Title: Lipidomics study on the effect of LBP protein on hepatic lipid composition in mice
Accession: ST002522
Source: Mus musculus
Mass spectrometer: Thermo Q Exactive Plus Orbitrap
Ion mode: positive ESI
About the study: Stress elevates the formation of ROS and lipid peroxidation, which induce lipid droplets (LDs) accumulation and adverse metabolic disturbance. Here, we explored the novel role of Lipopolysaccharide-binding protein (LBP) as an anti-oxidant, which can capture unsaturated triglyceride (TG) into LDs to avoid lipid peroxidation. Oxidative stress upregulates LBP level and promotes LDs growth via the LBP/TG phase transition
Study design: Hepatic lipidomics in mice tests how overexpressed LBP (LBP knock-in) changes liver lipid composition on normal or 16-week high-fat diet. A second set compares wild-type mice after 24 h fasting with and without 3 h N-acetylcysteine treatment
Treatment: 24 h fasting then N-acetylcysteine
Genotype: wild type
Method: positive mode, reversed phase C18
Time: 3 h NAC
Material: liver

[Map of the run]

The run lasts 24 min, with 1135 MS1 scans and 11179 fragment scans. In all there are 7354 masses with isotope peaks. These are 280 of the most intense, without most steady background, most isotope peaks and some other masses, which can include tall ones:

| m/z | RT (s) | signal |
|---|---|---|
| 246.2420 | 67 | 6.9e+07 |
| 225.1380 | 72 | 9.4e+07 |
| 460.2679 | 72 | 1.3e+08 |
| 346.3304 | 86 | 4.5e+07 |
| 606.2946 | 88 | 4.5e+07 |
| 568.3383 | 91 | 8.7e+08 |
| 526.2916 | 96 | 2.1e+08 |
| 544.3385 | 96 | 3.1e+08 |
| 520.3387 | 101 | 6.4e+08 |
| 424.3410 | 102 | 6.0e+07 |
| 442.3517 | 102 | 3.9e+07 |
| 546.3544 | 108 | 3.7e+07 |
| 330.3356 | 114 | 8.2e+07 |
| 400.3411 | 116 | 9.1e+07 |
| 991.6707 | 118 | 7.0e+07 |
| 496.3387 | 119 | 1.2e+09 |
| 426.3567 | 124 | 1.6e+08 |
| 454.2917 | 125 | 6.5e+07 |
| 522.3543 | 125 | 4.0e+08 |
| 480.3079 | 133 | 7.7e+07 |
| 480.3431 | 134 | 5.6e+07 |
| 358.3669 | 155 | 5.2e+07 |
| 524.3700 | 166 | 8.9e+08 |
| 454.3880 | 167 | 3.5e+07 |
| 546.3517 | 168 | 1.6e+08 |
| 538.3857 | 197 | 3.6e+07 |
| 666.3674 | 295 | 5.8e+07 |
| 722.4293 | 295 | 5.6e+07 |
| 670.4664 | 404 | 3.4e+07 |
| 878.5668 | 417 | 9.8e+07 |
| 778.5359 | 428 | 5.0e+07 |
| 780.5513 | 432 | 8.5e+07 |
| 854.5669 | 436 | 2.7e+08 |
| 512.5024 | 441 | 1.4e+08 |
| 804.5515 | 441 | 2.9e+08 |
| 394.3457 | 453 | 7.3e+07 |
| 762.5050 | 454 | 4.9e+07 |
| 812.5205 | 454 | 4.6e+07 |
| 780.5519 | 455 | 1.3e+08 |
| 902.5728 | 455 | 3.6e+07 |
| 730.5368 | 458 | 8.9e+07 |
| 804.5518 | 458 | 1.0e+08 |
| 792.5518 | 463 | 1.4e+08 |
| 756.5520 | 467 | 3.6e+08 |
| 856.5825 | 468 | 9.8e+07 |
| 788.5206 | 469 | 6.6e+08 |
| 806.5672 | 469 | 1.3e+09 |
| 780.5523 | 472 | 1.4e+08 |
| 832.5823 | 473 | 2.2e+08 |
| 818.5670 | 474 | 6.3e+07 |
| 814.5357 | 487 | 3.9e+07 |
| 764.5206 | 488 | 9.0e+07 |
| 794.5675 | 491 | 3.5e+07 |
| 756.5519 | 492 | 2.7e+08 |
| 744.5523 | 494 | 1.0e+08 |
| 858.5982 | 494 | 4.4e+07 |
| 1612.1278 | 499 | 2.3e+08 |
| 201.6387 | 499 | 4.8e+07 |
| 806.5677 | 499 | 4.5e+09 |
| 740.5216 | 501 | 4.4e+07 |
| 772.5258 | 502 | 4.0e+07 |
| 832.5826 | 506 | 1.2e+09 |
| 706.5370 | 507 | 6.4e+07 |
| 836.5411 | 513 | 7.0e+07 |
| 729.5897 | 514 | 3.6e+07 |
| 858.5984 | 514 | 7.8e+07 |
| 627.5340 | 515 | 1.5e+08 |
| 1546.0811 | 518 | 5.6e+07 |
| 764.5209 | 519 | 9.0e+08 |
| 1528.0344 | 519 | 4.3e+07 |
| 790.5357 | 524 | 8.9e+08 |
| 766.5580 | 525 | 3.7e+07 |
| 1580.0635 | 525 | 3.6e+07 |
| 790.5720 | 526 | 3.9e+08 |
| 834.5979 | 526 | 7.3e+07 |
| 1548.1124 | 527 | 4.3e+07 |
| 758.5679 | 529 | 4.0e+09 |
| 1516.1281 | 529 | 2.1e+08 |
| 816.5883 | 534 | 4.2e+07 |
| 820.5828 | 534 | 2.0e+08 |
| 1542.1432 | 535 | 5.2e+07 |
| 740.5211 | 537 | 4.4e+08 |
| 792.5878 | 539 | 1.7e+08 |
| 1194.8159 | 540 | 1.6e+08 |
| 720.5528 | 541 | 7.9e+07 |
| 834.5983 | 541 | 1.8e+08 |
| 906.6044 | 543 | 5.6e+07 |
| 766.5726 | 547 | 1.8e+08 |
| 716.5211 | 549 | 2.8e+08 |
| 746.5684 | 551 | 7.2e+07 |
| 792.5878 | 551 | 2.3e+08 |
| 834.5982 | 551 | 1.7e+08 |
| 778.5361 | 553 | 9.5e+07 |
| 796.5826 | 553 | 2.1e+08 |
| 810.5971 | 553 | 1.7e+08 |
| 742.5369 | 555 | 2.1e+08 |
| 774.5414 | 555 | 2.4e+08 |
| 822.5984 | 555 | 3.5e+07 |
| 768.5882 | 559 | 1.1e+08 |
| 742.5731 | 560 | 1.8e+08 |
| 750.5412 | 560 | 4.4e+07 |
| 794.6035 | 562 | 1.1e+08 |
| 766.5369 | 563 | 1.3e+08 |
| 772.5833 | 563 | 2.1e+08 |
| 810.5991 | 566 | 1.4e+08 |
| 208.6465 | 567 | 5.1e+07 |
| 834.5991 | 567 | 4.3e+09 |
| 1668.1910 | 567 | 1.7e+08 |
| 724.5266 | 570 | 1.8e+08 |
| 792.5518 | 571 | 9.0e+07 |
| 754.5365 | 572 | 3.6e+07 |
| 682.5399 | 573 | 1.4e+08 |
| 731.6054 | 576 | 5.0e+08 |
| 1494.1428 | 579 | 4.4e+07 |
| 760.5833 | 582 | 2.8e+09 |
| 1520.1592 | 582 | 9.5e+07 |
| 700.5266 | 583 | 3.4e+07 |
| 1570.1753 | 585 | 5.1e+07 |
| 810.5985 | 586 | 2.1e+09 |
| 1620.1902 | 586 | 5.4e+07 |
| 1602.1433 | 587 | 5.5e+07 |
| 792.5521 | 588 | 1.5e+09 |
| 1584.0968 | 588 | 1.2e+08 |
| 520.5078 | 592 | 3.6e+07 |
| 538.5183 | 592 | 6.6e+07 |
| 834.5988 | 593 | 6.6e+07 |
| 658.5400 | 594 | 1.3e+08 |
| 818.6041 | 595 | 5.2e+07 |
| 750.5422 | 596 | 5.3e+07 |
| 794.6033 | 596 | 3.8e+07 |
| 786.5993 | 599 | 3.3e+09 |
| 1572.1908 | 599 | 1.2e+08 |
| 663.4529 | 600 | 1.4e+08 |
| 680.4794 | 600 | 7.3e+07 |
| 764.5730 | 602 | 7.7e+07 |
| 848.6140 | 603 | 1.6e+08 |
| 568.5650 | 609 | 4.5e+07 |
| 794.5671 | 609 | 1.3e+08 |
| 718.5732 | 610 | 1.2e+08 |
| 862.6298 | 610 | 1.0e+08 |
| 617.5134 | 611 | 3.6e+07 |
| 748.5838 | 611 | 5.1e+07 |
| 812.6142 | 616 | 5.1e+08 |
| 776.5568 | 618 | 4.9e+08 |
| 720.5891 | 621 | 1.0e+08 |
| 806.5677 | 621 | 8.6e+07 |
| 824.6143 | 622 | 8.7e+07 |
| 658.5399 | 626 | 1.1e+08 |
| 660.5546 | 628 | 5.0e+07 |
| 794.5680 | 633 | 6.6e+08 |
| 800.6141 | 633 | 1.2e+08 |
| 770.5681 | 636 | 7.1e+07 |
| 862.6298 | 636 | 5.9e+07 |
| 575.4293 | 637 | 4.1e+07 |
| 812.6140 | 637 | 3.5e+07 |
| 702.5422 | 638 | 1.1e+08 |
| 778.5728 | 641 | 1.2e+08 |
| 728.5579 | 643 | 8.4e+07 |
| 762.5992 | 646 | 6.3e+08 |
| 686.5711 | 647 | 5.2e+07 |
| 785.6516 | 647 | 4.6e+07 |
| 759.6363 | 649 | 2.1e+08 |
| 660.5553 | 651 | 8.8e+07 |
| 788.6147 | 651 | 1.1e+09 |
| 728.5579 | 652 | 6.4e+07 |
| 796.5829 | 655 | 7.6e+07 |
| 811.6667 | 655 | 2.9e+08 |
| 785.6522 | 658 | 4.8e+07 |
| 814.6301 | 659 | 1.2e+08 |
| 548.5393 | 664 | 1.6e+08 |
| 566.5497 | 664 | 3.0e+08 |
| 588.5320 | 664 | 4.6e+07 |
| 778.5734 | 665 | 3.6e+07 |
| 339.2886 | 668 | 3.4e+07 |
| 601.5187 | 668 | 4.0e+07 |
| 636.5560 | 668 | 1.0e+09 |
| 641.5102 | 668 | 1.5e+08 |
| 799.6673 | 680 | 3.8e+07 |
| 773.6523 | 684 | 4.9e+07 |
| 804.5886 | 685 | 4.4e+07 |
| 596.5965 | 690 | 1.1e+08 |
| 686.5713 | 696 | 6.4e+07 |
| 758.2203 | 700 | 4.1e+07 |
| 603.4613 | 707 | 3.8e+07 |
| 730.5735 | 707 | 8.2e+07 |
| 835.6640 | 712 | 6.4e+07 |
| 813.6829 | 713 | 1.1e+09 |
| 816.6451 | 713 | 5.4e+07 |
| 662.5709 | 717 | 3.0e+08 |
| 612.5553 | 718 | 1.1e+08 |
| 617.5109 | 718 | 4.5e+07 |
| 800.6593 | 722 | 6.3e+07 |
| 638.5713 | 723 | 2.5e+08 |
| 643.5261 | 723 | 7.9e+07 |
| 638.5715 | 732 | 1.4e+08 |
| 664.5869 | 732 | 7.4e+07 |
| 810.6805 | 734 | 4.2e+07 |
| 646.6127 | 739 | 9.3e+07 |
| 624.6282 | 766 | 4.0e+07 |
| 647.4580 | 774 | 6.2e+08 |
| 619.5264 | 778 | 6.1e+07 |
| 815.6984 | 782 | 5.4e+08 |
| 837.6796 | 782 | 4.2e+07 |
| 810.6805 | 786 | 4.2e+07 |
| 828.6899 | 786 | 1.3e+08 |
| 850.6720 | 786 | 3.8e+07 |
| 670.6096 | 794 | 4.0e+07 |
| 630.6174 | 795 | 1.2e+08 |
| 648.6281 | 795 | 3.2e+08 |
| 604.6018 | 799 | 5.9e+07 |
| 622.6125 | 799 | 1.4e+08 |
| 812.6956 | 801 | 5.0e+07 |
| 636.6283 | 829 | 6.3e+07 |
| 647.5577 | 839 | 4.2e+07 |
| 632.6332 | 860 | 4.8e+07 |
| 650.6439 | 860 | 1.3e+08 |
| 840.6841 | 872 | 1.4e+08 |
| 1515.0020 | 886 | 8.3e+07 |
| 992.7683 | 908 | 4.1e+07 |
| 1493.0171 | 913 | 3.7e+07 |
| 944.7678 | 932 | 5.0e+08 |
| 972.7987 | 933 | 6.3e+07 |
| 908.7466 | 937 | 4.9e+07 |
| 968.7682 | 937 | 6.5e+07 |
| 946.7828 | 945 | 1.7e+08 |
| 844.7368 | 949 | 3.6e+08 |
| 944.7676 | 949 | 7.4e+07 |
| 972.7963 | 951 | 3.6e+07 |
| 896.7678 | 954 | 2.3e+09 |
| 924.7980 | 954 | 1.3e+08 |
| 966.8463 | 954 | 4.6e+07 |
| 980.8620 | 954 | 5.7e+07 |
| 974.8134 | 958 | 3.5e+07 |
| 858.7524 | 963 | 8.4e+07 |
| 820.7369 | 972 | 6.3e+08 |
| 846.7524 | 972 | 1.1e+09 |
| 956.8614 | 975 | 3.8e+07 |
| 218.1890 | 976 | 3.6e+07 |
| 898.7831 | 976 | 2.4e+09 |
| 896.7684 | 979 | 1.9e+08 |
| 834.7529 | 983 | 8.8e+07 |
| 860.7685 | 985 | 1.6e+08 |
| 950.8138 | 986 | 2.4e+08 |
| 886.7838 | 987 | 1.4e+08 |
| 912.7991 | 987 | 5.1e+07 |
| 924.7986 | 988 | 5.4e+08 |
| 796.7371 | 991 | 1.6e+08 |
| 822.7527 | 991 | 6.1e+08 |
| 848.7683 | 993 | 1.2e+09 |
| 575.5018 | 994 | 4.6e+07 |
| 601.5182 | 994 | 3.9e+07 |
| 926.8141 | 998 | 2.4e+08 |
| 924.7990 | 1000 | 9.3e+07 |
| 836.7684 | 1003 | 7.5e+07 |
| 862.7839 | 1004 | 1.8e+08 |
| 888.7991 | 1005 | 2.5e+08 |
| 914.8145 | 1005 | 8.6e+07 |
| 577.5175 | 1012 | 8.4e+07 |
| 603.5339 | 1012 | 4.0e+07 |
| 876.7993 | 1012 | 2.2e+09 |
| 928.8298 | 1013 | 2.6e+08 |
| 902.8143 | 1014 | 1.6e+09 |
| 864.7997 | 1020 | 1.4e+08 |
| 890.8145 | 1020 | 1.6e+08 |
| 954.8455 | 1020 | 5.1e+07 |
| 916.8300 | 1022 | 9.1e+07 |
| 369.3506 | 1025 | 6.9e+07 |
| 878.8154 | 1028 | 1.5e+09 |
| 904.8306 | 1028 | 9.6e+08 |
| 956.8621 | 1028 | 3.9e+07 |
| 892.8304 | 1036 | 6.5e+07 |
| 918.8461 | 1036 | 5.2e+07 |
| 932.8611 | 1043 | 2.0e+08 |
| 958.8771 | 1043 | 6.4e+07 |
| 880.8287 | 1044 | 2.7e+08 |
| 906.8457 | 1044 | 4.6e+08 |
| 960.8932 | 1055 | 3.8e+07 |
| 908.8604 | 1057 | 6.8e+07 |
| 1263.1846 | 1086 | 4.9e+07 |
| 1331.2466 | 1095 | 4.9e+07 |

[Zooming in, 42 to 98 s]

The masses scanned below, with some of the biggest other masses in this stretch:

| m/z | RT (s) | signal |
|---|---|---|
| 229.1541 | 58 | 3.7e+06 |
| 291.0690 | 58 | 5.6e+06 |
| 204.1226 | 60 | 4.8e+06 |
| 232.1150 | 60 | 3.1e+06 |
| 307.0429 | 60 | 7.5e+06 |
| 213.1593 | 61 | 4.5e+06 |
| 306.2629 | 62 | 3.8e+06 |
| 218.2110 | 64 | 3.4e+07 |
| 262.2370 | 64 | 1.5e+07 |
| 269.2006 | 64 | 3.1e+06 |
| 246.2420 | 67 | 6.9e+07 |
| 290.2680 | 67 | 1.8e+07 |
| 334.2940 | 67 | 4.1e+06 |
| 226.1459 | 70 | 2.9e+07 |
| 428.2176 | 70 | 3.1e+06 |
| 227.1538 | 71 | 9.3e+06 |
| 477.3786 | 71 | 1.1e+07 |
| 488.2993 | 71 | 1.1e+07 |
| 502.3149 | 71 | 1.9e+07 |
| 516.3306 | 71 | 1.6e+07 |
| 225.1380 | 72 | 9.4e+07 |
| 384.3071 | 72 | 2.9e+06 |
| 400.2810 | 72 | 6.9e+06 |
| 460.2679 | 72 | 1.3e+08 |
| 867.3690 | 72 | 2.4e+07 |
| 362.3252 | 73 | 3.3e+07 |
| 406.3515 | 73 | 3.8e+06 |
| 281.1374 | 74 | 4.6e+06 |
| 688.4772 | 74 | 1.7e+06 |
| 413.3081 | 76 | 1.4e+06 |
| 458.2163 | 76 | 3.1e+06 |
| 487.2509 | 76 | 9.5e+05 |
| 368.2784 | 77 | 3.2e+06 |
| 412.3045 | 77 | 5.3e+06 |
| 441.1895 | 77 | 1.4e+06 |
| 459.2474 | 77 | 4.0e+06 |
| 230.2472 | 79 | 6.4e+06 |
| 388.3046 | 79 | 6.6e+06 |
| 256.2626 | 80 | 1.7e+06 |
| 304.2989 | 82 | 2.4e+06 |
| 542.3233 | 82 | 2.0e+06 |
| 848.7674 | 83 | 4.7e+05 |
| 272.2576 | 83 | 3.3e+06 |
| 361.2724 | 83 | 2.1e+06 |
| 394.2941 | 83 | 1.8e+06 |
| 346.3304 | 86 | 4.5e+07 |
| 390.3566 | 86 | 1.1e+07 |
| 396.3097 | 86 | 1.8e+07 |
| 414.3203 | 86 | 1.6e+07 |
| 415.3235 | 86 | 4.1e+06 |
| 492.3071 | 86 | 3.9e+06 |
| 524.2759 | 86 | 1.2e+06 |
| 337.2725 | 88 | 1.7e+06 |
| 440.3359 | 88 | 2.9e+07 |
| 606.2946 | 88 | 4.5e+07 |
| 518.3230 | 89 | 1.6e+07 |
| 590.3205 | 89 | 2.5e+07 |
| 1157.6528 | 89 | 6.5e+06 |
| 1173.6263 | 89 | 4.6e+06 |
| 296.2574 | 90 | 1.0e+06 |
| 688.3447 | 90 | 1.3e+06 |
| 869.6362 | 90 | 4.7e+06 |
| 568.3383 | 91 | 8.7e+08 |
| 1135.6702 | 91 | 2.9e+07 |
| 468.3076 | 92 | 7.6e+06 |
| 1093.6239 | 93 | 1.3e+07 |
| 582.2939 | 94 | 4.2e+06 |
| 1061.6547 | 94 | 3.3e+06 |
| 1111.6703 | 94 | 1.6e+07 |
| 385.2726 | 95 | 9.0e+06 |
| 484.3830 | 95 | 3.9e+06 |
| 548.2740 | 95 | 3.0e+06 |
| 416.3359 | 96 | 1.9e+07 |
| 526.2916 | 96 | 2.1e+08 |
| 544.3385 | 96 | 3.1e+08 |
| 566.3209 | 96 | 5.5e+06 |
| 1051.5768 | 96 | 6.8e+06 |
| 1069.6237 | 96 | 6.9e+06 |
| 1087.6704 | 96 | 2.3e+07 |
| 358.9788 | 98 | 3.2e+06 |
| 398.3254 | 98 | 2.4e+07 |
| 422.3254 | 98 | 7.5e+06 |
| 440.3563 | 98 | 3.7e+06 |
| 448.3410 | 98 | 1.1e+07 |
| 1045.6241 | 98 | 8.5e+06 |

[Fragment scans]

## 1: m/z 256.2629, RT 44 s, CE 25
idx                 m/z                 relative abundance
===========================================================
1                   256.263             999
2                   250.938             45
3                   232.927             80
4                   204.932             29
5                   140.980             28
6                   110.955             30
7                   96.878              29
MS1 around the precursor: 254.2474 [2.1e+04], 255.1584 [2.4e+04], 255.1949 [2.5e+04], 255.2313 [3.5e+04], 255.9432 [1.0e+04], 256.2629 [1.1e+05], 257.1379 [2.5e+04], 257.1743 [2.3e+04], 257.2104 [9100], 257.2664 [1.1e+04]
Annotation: Best ion formula, uncertain: C16H34NO+. This spectrum alone may not be enough to confirm it.

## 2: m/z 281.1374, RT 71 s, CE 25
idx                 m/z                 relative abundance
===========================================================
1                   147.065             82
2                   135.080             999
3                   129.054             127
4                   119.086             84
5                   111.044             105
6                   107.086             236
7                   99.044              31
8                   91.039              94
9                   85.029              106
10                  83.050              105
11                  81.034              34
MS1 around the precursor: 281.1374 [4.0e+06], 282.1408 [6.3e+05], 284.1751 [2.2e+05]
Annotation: The ion is C15H21O5+. (p = 0.99).
Peak formulas, by exact mass: 147.065: C6H11O4+ loss of C9H10O; 135.080: C9H11O+ loss of C6H10O4; 129.054: C6H9O3+ loss of C9H12O2; 119.086: C9H11+ loss of C6H10O5; 111.044: C6H7O2+ loss of C9H14O3; 107.086: C8H11+ loss of C7H10O5; 91.039: C3H7O3+ loss of C12H14O2; 85.029: C4H5O2+ loss of C11H16O3; 83.050: C5H7O+ loss of C10H14O4
Ranked candidates for C15H22O6 [M+H-H2O]+: Cc1ccc(C2OC(CO)C(O)C(C(O)CO)O2)cc1C, p=9%; Cc1ccc(C2OCC(O)C(C(O)C(O)CO)O2)c(C)c1, p=5%; none of these, p=86%

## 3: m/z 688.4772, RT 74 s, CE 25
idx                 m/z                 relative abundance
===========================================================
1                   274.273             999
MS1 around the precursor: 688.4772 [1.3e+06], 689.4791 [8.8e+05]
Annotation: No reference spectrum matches. Ranked ion formulas (unconfirmed): C40H66NO8+ 0.86. Top candidate: [M+H]+ of C40H65NO8.

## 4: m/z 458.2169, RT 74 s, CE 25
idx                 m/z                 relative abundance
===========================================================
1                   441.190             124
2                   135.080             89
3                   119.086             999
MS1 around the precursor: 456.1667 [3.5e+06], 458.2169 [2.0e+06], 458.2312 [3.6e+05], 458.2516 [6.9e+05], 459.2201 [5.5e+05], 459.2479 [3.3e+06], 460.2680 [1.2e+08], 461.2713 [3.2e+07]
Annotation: Best ion formula, uncertain: C25H32NO7+. (p = 0.74).
Peak formulas, by exact mass: 441.190: C25H29O7+ loss of NH3; 135.080: C9H11O+; 119.086: C9H11+

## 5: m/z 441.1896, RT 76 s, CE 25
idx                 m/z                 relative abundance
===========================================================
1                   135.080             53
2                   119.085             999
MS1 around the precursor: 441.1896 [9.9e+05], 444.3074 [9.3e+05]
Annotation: Best ion formula, uncertain: C25H29O7+. This ion alone may not settle the call. (p = 0.73).
Peak formulas, by exact mass: 135.080: C9H11O+; 119.085: C9H11+

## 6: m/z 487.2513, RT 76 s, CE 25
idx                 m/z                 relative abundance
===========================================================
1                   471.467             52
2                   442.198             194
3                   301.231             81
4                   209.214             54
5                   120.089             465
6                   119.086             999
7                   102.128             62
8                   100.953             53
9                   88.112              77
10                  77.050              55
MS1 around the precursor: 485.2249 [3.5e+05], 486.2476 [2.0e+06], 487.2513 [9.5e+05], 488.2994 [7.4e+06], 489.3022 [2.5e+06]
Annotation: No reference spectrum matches. No confident formula. Small ions: 119.086 C9H11+, 102.128 C6H16N+, 88.112 C5H14N+.

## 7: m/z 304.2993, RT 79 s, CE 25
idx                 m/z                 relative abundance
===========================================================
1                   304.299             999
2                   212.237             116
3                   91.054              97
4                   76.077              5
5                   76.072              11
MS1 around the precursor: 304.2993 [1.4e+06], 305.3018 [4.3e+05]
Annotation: The ion is C21H38N+. (p = 1.00). Class: Benzene and substituted derivatives.
Peak formulas, by exact mass: 304.299: C21H38N+ (precursor); 212.237: C14H30N+ loss of C7H8; 91.054: C7H7+

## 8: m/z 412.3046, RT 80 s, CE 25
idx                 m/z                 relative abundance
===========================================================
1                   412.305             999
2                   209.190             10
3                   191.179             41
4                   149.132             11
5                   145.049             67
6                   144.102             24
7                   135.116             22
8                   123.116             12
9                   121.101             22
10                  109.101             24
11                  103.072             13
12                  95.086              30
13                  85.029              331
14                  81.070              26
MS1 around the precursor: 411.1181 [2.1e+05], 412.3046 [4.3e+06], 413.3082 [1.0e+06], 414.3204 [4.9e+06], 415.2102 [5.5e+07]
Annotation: acylcarnitine; CAR 16:2;O; C23H41NO5; [M+H]+.
Peak formulas, by exact mass: 412.305: C23H42NO5+ (precursor); 191.179: C14H23+; 145.049: C6H9O4+; 144.102: C7H14NO2+; 135.116: C10H15+; 121.101: C9H13+; 109.101: C8H13+; 95.086: C7H11+; 85.029: C4H5O2+; 81.070: C6H9+

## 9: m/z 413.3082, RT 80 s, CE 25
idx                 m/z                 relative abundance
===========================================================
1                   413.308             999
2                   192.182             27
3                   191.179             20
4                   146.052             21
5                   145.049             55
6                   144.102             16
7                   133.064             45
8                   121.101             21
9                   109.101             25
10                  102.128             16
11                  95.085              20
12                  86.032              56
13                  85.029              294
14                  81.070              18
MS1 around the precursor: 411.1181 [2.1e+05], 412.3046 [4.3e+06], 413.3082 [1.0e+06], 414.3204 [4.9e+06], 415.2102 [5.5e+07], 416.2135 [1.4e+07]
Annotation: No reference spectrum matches. No confident formula. Small ions: 144.102 C7H14NO2+, 121.101 C9H13+, 109.101 C8H13+, 102.128 C6H16N+, 95.085 C7H11+, 85.029 C4H5O2+, 81.070 C6H9+.

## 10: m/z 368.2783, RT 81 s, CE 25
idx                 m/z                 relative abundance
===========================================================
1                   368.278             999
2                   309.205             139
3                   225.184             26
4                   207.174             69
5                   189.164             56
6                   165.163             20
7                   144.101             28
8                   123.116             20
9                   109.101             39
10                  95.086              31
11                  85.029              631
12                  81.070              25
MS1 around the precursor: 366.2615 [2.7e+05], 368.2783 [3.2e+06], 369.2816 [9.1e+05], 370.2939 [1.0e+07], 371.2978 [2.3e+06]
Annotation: Lipid: CAR 14:2 (C21H37NO4, [M+H]+). The chain is known only by its carbons and double bonds.
Peak formulas, by exact mass: 368.278: C21H38NO4+ (precursor); 189.164: C14H21+ loss of C7H17NO4; 144.101: C7H14NO2+; 109.101: C8H13+; 95.086: C7H11+; 85.029: C4H5O2+

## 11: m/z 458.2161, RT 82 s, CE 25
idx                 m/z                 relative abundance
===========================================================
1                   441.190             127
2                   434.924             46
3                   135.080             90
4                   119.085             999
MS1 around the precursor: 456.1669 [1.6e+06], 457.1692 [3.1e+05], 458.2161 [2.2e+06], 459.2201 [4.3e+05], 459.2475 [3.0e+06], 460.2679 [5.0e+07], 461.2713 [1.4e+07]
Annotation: Best ion formula, uncertain: C25H32NO7+. (p = 0.74).
Peak formulas, by exact mass: 441.190: C25H29O7+ loss of NH3; 135.080: C9H11O+; 119.085: C9H11+

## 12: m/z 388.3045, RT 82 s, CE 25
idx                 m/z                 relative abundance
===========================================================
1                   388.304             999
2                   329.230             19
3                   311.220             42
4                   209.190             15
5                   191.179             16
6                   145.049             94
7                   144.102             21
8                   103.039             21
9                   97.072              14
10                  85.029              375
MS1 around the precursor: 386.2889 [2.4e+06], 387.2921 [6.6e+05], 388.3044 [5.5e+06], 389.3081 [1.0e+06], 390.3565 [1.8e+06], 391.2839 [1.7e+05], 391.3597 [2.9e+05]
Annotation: Lipid: CAR 14:0;O (C21H41NO5, [M+H]+).
Peak formulas, by exact mass: 388.304: C21H42NO5+ (precursor); 191.179: C14H23+; 145.049: C6H9O4+; 144.102: C7H14NO2+; 103.039: C4H7O3+; 85.029: C4H5O2+

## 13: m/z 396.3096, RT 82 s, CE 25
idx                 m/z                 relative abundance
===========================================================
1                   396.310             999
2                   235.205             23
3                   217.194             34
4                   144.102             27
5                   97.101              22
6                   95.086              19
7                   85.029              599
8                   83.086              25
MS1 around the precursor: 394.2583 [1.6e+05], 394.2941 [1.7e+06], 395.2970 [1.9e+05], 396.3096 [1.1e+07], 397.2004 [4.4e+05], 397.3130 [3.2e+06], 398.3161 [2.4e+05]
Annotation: Lipid: CAR 16:2 (C23H41NO4, [M+H]+).
Peak formulas, by exact mass: 396.310: C23H42NO4+ (precursor); 144.102: C7H14NO2+; 85.029: C4H5O2+; 83.086: C6H11+

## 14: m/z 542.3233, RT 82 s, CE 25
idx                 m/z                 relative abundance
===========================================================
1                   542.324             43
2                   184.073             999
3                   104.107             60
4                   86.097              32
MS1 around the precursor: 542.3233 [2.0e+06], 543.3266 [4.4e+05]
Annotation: Fragments are those of a lysophosphatidylcholine. Mass fits LPC 20:5, C28H48NO7P, as [M+H]+.
Peak formulas, by exact mass: 542.324: C28H49NO7P+ (precursor); 184.073: C5H15NO4P+; 104.107: C5H14NO+

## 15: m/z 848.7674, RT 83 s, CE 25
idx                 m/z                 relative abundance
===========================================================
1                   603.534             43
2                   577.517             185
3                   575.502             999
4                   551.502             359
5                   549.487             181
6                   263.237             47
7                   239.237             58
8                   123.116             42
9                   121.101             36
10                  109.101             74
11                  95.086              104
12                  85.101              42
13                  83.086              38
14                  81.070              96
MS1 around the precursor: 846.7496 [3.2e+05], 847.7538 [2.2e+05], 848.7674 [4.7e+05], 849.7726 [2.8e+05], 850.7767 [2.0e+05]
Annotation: [M+NH4]+ of TG 50:2, C53H98O6 (rule-based lipid annotation).
Peak formulas, by exact mass: 603.534: C39H71O4+; 551.502: C35H67O4+; 549.487: C35H65O4+; 263.237: C18H31O+; 239.237: C16H31O+; 123.116: C9H15+; 109.101: C8H13+; 95.086: C7H11+; 85.101: C6H13+; 81.070: C6H9+

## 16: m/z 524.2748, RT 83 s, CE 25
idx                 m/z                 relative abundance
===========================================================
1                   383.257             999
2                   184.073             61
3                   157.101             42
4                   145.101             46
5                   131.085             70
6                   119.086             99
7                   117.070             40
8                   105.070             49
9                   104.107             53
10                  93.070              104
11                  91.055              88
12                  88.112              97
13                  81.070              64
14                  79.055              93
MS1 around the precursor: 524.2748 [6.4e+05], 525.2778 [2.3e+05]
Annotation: Ion C27H43NO7P+; neutral C27H42NO7P, RDBE 8; structure open.
Peak formulas, by exact mass: 157.101: C12H13+; 145.101: C11H13+; 131.085: C10H11+; 119.086: C9H11+; 117.070: C9H9+; 105.070: C8H9+; 104.107: C5H14NO+; 93.070: C7H9+; 91.055: C7H7+; 88.112: C5H14N+; 81.070: C6H9+; 79.055: C6H7+

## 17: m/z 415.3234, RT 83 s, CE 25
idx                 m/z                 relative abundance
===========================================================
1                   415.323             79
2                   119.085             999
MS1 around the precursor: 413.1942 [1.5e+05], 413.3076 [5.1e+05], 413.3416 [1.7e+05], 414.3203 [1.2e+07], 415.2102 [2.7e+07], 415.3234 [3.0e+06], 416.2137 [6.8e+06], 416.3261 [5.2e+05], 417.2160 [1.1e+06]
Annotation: The ion is C23H44NO5+. (p = 0.98) Class: Fatty Acyls. The selected precursor is its M+1 isotope peak. The spectrum may be mixed.

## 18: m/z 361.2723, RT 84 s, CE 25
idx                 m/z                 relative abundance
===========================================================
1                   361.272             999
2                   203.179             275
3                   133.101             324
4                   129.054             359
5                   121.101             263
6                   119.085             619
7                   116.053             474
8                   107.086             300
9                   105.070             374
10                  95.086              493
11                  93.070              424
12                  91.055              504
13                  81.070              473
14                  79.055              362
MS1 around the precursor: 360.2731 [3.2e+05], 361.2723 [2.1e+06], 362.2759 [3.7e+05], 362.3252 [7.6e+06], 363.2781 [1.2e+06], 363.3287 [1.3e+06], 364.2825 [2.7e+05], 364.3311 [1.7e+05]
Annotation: The ion is C23H37O3+. (p = 1.00). Class: Fatty Acyls.
Peak formulas, by exact mass: 361.272: C23H37O3+ (precursor); 203.179: C15H23+ loss of C8H14O3; 133.101: C10H13+; 129.054: C6H9O3+; 121.101: C9H13+; 119.085: C9H11+; 107.086: C8H11+; 105.070: C8H9+; 95.086: C7H11+; 93.070: C7H9+; 91.055: C7H7+; 81.070: C6H9+; 79.055: C6H7+

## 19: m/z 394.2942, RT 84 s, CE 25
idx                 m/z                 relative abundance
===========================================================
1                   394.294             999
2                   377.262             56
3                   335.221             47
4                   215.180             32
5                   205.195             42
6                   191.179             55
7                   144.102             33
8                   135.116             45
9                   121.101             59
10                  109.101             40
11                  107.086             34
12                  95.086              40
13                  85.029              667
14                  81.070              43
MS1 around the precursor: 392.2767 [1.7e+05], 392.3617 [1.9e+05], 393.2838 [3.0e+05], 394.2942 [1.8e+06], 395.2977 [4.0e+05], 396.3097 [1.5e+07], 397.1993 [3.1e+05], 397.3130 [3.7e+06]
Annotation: acylcarnitine; CAR 16:3; C23H39NO4; [M+H]+.
Peak formulas, by exact mass: 394.294: C23H40NO4+ (precursor); 335.221: C20H31O4+ loss of C3H9N; 215.180: C16H23+ loss of C7H17NO4; 205.195: C15H25+ loss of C8H15NO4; 191.179: C14H23+; 144.102: C7H14NO2+; 135.116: C10H15+; 121.101: C9H13+; 109.101: C8H13+; 107.086: C8H11+; 95.086: C7H11+; 85.029: C4H5O2+; 81.070: C6H9+

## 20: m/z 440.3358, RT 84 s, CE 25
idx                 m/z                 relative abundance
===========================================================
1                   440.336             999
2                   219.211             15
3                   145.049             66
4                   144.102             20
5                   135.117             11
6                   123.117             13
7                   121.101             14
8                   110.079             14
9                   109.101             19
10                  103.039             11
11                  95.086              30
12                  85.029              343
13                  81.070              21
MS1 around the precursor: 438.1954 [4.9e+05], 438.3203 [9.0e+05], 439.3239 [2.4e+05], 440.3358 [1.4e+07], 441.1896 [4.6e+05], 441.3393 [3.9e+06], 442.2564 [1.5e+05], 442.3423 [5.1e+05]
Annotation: Lipid: CAR 18:2;O (C25H45NO5, [M+H]+).
Peak formulas, by exact mass: 440.336: C25H46NO5+ (precursor); 219.211: C16H27+; 145.049: C6H9O4+; 144.102: C7H14NO2+; 121.101: C9H13+; 109.101: C8H13+; 95.086: C7H11+; 85.029: C4H5O2+; 81.070: C6H9+

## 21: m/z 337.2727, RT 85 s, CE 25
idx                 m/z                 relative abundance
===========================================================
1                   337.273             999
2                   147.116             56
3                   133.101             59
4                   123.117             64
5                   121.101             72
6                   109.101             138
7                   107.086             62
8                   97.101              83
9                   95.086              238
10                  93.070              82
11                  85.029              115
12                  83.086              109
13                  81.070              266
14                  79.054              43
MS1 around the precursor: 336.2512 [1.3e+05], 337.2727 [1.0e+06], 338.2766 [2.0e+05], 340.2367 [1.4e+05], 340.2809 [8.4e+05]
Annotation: The ion is C21H37O3+. (p = 1.00).
Peak formulas, by exact mass: 337.273: C21H37O3+ (precursor); 147.116: C11H15+ loss of C10H22O3; 133.101: C10H13+; 123.117: C9H15+; 121.101: C9H13+; 109.101: C8H13+; 107.086: C8H11+; 97.101: C7H13+; 95.086: C7H11+; 93.070: C7H9+; 85.029: C4H5O2+; 83.086: C6H11+; 81.070: C6H9+; 79.054: C6H7+

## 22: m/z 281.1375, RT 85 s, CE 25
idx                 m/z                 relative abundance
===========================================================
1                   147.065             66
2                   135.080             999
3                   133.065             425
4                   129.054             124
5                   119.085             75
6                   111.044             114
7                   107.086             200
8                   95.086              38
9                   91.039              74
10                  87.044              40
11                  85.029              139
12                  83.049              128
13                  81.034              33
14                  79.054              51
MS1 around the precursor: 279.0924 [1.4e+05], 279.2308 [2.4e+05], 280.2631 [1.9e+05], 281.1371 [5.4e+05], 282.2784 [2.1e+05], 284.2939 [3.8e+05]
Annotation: The ion is C15H21O5+. (p = 0.99).
Peak formulas, by exact mass: 147.065: C6H11O4+ loss of C9H10O; 135.080: C9H11O+ loss of C6H10O4; 133.065: C9H9O+ loss of C6H12O4; 129.054: C6H9O3+ loss of C9H12O2; 119.085: C9H11+ loss of C6H10O5; 111.044: C6H7O2+ loss of C9H14O3; 107.086: C8H11+ loss of C7H10O5; 91.039: C3H7O3+ loss of C12H14O2; 87.044: C4H7O2+ loss of C11H14O3; 85.029: C4H5O2+ loss of C11H16O3; 83.049: C5H7O+ loss of C10H14O4; 79.054: C6H7+

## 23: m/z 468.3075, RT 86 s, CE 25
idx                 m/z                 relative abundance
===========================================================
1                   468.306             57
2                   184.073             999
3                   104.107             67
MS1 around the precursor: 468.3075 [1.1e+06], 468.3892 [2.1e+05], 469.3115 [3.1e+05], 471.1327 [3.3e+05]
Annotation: lysophosphatidylcholine; LPC 14:0; C22H46NO7P; [M+H]+.
Peak formulas, by exact mass: 468.306: C22H47NO7P+ (precursor); 184.073: C5H15NO4P+; 104.107: C5H14NO+

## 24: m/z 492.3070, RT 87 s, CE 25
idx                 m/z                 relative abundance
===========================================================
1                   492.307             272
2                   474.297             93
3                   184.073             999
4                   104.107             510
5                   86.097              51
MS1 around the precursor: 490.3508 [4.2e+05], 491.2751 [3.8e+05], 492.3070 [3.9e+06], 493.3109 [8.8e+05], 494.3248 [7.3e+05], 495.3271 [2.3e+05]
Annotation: LPC 16:2, C24H46NO7P, [M+H]+; lysophosphatidylcholine by its class-specific fragments.
Peak formulas, by exact mass: 492.307: C24H47NO7P+ (precursor); 474.297: C24H45NO6P+ loss of H2O; 184.073: C5H15NO4P+; 104.107: C5H14NO+; 86.097: C5H12N+

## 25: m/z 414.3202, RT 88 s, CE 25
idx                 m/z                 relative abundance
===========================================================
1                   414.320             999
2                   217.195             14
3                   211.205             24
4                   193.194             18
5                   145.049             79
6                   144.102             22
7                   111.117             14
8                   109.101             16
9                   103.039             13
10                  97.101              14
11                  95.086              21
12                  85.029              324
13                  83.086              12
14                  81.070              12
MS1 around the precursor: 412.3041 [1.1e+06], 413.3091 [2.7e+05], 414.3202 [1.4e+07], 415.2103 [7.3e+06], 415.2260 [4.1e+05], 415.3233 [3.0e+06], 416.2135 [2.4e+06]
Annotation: Lipid: CAR 16:1;O (C23H43NO5, [M+H]+).
Peak formulas, by exact mass: 414.320: C23H44NO5+ (precursor); 217.195: C16H25+; 145.049: C6H9O4+; 144.102: C7H14NO2+; 111.117: C8H15+; 109.101: C8H13+; 103.039: C4H7O3+; 97.101: C7H13+; 95.086: C7H11+; 85.029: C4H5O2+

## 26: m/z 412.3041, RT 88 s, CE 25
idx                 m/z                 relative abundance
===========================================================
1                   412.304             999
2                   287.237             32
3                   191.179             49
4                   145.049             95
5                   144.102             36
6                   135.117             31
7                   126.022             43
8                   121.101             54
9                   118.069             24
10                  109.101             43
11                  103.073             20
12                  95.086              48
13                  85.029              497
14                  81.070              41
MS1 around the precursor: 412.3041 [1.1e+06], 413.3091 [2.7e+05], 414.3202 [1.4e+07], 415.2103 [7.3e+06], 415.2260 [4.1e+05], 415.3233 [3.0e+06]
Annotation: Fragments are those of a acylcarnitine. Mass fits CAR 16:2;O, C23H41NO5, as [M+H]+.
Peak formulas, by exact mass: 412.304: C23H42NO5+ (precursor); 287.237: C20H31O+; 191.179: C14H23+; 145.049: C6H9O4+; 144.102: C7H14NO2+; 135.117: C10H15+; 121.101: C9H13+; 109.101: C8H13+; 95.086: C7H11+; 85.029: C4H5O2+; 81.070: C6H9+

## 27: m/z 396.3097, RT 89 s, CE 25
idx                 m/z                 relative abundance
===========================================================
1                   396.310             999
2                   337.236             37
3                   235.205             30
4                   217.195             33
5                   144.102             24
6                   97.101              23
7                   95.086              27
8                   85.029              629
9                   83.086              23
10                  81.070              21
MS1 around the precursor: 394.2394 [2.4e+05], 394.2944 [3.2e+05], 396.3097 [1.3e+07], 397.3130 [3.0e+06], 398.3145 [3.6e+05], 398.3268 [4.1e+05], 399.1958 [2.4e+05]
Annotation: CAR 16:2, C23H41NO4, [M+H]+; acylcarnitine by its class-specific fragments.
Peak formulas, by exact mass: 396.310: C23H42NO4+ (precursor); 217.195: C16H25+ loss of C7H17NO4; 95.086: C7H11+; 85.029: C4H5O2+

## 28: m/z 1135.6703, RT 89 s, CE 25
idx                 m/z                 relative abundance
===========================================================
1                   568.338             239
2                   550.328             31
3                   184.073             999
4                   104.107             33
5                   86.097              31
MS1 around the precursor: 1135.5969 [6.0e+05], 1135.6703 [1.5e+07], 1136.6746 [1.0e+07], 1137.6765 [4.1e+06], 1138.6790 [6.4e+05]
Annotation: The ion is C60H101N2O14P2+. (p = 0.91).
Peak formulas, by exact mass: 184.073: C5H15NO4P+

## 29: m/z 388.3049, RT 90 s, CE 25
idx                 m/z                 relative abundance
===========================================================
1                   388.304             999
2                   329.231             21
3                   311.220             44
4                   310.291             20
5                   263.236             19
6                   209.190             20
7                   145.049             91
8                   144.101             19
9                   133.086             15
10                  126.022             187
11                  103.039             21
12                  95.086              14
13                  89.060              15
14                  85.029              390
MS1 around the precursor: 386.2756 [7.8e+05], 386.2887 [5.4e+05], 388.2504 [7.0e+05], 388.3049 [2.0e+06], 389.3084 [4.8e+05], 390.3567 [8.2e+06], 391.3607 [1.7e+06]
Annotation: acylcarnitine; CAR 14:0;O; C21H41NO5; [M+H]+.
Peak formulas, by exact mass: 388.304: C21H42NO5+ (precursor); 329.231: C18H33O5+ loss of C3H9N; 209.190: C14H25O+ loss of C7H17NO4; 145.049: C6H9O4+; 144.101: C7H14NO2+; 103.039: C4H7O3+; 85.029: C4H5O2+

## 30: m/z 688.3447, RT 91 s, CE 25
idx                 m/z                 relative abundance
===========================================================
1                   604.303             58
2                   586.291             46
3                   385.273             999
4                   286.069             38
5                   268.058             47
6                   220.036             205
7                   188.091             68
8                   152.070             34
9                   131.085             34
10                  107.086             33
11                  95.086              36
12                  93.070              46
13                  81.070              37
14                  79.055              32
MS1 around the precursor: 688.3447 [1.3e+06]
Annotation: Best ion formula, uncertain: C33H55NO12P+. (p = 0.66).
Peak formulas, by exact mass: 604.303: C32H47NO8P+; 268.058: C8H15NO7P+; 220.036: C7H11NO5P+; 188.091: C8H14NO4+; 93.070: C7H9+
Ranked candidates for C33H54NO12P [M+H]+: CCC=CCC=CCC=CCC=CCC=CCC=CCCC(=O)OC(CO)COP(=O)(O)OCCNCC1(O)OCC(O)C(O)C1O, p=33%; CCC=CCC=CCC=CCC=CCC=CCC=CCCC(=O)OCC(O)COP(=O)(O)OCCNCC1(O)OCC(O)C(O)C1O, p=14%; none of these, p=53%

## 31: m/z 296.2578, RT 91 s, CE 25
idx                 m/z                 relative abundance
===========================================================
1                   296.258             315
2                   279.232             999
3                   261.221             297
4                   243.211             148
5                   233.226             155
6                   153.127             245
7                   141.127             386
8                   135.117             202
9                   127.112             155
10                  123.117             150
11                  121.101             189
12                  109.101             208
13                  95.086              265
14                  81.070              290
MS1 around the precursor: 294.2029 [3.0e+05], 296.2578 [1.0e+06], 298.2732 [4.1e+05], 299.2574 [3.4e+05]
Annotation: The ion is C18H34NO2+. (p = 1.00). Class: Fatty Acyls.
Peak formulas, by exact mass: 296.258: C18H34NO2+ (precursor); 279.232: C18H31O2+ loss of NH3; 261.221: C18H29O+ loss of H2O + NH3; 243.211: C18H27+ loss of 2 H2O + NH3; 233.226: C17H29+ loss of CH5NO2; 153.127: C10H17O+ loss of C8H17NO; 141.127: C9H17O+ loss of C9H17NO; 135.117: C10H15+ loss of C8H19NO2; 127.112: C8H15O+ loss of C10H19NO; 123.117: C9H15+ loss of C9H19NO2; 121.101: C9H13+ loss of C9H21NO2; 109.101: C8H13+ loss of C10H21NO2; 95.086: C7H11+; 81.070: C6H9+

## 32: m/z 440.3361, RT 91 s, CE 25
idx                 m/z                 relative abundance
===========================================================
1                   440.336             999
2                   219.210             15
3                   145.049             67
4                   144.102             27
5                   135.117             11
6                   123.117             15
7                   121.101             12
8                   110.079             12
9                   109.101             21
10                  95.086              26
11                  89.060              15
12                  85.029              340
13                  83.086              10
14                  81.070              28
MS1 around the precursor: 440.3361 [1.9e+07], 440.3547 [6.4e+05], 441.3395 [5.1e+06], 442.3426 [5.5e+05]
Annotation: Level 3: CAR 18:2;O | C25H45NO5 | [M+H]+.
Peak formulas, by exact mass: 440.336: C25H46NO5+ (precursor); 219.210: C16H27+; 145.049: C6H9O4+; 144.102: C7H14NO2+; 123.117: C9H15+; 109.101: C8H13+; 95.086: C7H11+; 85.029: C4H5O2+; 81.070: C6H9+

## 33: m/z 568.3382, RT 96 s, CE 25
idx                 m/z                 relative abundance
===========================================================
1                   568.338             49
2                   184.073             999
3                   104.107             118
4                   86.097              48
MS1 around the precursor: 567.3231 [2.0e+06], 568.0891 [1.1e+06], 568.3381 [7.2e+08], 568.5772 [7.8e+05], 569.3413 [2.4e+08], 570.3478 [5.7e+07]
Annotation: Fragments are those of a lysophosphatidylcholine. Mass fits LPC 22:6, C30H50NO7P, as [M+H]+. Double-bond position and branching are not determined.
Peak formulas, by exact mass: 568.338: C30H51NO7P+ (precursor); 184.073: C5H15NO4P+; 104.107: C5H14NO+; 86.097: C5H12N+

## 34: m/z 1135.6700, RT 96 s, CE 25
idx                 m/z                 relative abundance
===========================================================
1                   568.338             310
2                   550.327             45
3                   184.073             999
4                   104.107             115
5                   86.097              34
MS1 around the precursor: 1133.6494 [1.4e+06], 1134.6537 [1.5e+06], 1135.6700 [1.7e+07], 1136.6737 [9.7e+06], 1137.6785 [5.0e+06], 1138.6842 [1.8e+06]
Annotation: Elutes with scan 33, and the two masses fit one molecule, C30H50NO7P, as [M+H]+ there and [2M+H]+ here. So this ion is probably C60H101N2O14P2+.
Peak formulas, by exact mass: 184.073: C5H15NO4P+; 104.107: C5H14NO+

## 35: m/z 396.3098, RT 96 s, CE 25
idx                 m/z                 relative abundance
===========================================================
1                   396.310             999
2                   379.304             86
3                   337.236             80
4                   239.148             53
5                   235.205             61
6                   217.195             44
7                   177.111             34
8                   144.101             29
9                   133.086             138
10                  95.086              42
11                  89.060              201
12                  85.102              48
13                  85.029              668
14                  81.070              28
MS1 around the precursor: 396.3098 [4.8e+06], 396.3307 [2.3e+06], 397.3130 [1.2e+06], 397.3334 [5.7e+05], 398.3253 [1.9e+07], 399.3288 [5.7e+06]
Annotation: Lipid: CAR 16:2 (C23H41NO4, [M+H]+).
Peak formulas, by exact mass: 396.310: C23H42NO4+ (precursor); 217.195: C16H25+ loss of C7H17NO4; 144.101: C7H14NO2+; 95.086: C7H11+; 85.102: C6H13+; 85.029: C4H5O2+; 81.070: C6H9+

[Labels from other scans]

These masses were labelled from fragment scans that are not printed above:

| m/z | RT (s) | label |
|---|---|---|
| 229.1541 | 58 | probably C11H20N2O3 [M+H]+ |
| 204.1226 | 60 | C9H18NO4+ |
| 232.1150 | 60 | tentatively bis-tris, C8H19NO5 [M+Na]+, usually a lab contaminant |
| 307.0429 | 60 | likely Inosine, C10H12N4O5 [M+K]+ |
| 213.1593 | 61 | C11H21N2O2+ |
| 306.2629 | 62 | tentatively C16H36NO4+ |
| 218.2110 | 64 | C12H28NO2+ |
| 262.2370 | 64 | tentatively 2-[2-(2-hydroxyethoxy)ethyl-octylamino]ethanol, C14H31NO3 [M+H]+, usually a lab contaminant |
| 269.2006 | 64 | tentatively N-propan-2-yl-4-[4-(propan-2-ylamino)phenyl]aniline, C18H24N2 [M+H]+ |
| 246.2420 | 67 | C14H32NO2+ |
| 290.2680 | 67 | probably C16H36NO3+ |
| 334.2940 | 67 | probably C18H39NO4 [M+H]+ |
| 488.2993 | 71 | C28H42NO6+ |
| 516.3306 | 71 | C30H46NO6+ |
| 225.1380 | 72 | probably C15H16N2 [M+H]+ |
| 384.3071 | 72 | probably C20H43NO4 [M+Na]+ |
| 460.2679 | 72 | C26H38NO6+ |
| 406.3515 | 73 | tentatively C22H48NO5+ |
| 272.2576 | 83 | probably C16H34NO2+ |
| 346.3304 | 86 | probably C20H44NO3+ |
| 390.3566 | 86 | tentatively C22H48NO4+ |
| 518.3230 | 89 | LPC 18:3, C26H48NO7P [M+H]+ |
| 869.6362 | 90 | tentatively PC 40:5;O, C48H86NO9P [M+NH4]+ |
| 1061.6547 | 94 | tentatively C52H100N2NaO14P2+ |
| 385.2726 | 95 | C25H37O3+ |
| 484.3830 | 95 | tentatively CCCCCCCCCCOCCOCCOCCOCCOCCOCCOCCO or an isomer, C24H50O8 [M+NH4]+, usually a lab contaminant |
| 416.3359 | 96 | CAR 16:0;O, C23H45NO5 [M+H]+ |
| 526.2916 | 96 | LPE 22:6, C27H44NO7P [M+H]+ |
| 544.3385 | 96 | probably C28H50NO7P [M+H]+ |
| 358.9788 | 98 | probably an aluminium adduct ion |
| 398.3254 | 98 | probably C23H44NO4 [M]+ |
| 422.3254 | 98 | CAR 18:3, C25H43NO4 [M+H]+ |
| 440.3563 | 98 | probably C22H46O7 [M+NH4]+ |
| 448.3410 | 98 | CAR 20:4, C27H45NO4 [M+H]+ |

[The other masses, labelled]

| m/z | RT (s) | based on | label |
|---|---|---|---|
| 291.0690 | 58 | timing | probably [M+Na]+ of the molecule that gives 307.0429 (likely Inosine) |
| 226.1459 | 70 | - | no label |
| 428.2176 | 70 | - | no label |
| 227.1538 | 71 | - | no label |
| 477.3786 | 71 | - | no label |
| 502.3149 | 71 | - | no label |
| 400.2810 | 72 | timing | probably [M+K]+ of the molecule that gives 384.3071 (C20H43NO4) |
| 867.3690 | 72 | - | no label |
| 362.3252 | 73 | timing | probably [M+H]+ of the molecule that gives 384.3071 (C20H43NO4) |
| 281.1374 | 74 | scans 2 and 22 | C15H21O5+ |
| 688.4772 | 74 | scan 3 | no label |
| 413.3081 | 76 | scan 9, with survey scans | probably an isotope peak of 412.3045 |
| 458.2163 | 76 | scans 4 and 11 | tentatively C25H32NO7+ |
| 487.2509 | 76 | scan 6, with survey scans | probably an isotope peak of 486.2476 |
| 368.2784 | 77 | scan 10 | CAR 14:2, C21H37NO4 [M+H]+ |
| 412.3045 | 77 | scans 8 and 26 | CAR 16:2;O, C23H41NO5 [M+H]+ |
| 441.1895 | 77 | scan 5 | tentatively C25H29O7+ |
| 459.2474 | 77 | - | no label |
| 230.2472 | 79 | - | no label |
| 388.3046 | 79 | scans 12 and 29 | CAR 14:0;O, C21H41NO5 [M+H]+ |
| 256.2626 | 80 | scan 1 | tentatively C16H34NO+ |
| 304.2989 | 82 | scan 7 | C21H38N+ |
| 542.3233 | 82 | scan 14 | LPC 20:5, C28H48NO7P [M+H]+ |
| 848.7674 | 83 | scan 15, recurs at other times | TG 50:2, C53H98O6 [M+NH4]+ (perhaps background, or a peak's tail) |
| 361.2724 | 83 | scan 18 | C23H37O3+ |
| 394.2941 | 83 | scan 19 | CAR 16:3, C23H39NO4 [M+H]+ |
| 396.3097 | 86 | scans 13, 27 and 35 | CAR 16:2, C23H41NO4 [M+H]+ |
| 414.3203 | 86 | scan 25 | CAR 16:1;O, C23H43NO5 [M+H]+ |
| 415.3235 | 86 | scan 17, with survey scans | probably an isotope peak of 414.3203 |
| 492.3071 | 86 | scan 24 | LPC 16:2, C24H46NO7P [M+H]+ |
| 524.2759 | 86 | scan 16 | C27H43NO7P+ |
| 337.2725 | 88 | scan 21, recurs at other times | C21H37O3+ (perhaps background, or a peak's tail) |
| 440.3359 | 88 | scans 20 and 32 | CAR 18:2;O, C25H45NO5 [M+H]+ |
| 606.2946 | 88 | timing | probably [M+K]+ of the molecule that gives 568.3383 (LPC 22:6) |
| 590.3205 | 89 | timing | probably [M+Na]+ of the molecule that gives 568.3383 (LPC 22:6) |
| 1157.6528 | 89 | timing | probably [2M+Na]+ of the molecule that gives 568.3383 (LPC 22:6) |
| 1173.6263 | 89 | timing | probably [2M+K]+ of the molecule that gives 568.3383 (LPC 22:6) |
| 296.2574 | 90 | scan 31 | C18H34NO2+ |
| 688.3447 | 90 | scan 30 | tentatively C33H55NO12P+ |
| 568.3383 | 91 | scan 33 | LPC 22:6, C30H50NO7P [M+H]+ |
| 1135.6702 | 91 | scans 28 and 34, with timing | probably [2M+H]+ of the molecule that gives 568.3383 (LPC 22:6) |
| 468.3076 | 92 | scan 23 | LPC 14:0, C22H46NO7P [M+H]+ |
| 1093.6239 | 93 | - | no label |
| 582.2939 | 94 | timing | probably [M+K]+ of the molecule that gives 544.3385 (C28H50NO7P) |
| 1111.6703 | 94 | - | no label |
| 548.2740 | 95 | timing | probably [M+Na]+ of the molecule that gives 526.2916 (LPE 22:6) |
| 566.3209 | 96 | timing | probably [M+Na]+ of the molecule that gives 544.3385 (C28H50NO7P) |
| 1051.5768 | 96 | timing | probably [2M+H]+ of the molecule that gives 526.2916 (LPE 22:6) |
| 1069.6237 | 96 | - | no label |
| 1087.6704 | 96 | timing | probably [2M+H]+ of the molecule that gives 544.3385 (C28H50NO7P) |
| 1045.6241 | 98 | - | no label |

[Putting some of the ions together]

- At 60 s, 2 masses probably come from one molecule, likely Inosine (C10H12N4O5): 307.0429 [M+K]+ and 291.0690 [M+Na]+.
- At 72 s, 3 masses probably come from one molecule, C20H43NO4: 384.3071 [M+Na]+, 362.3252 [M+H]+ and 400.2810 [M+K]+.
- At 91 s, 6 masses probably come from one molecule, LPC 22:6 (C30H50NO7P): 568.3383 [M+H]+, 590.3205 [M+Na]+, 606.2946 [M+K]+, 1135.6702 [2M+H]+, 1157.6528 [2M+Na]+ and 1173.6263 [2M+K]+.
- At 96 s, 3 masses probably come from one molecule, LPE 22:6 (C27H44NO7P): 526.2916 [M+H]+, 548.2740 [M+Na]+ and 1051.5768 [2M+H]+.
- At 96 s, 4 masses probably come from one molecule, C28H50NO7P: 544.3385 [M+H]+, 566.3209 [M+Na]+, 582.2939 [M+K]+ and 1087.6704 [2M+H]+.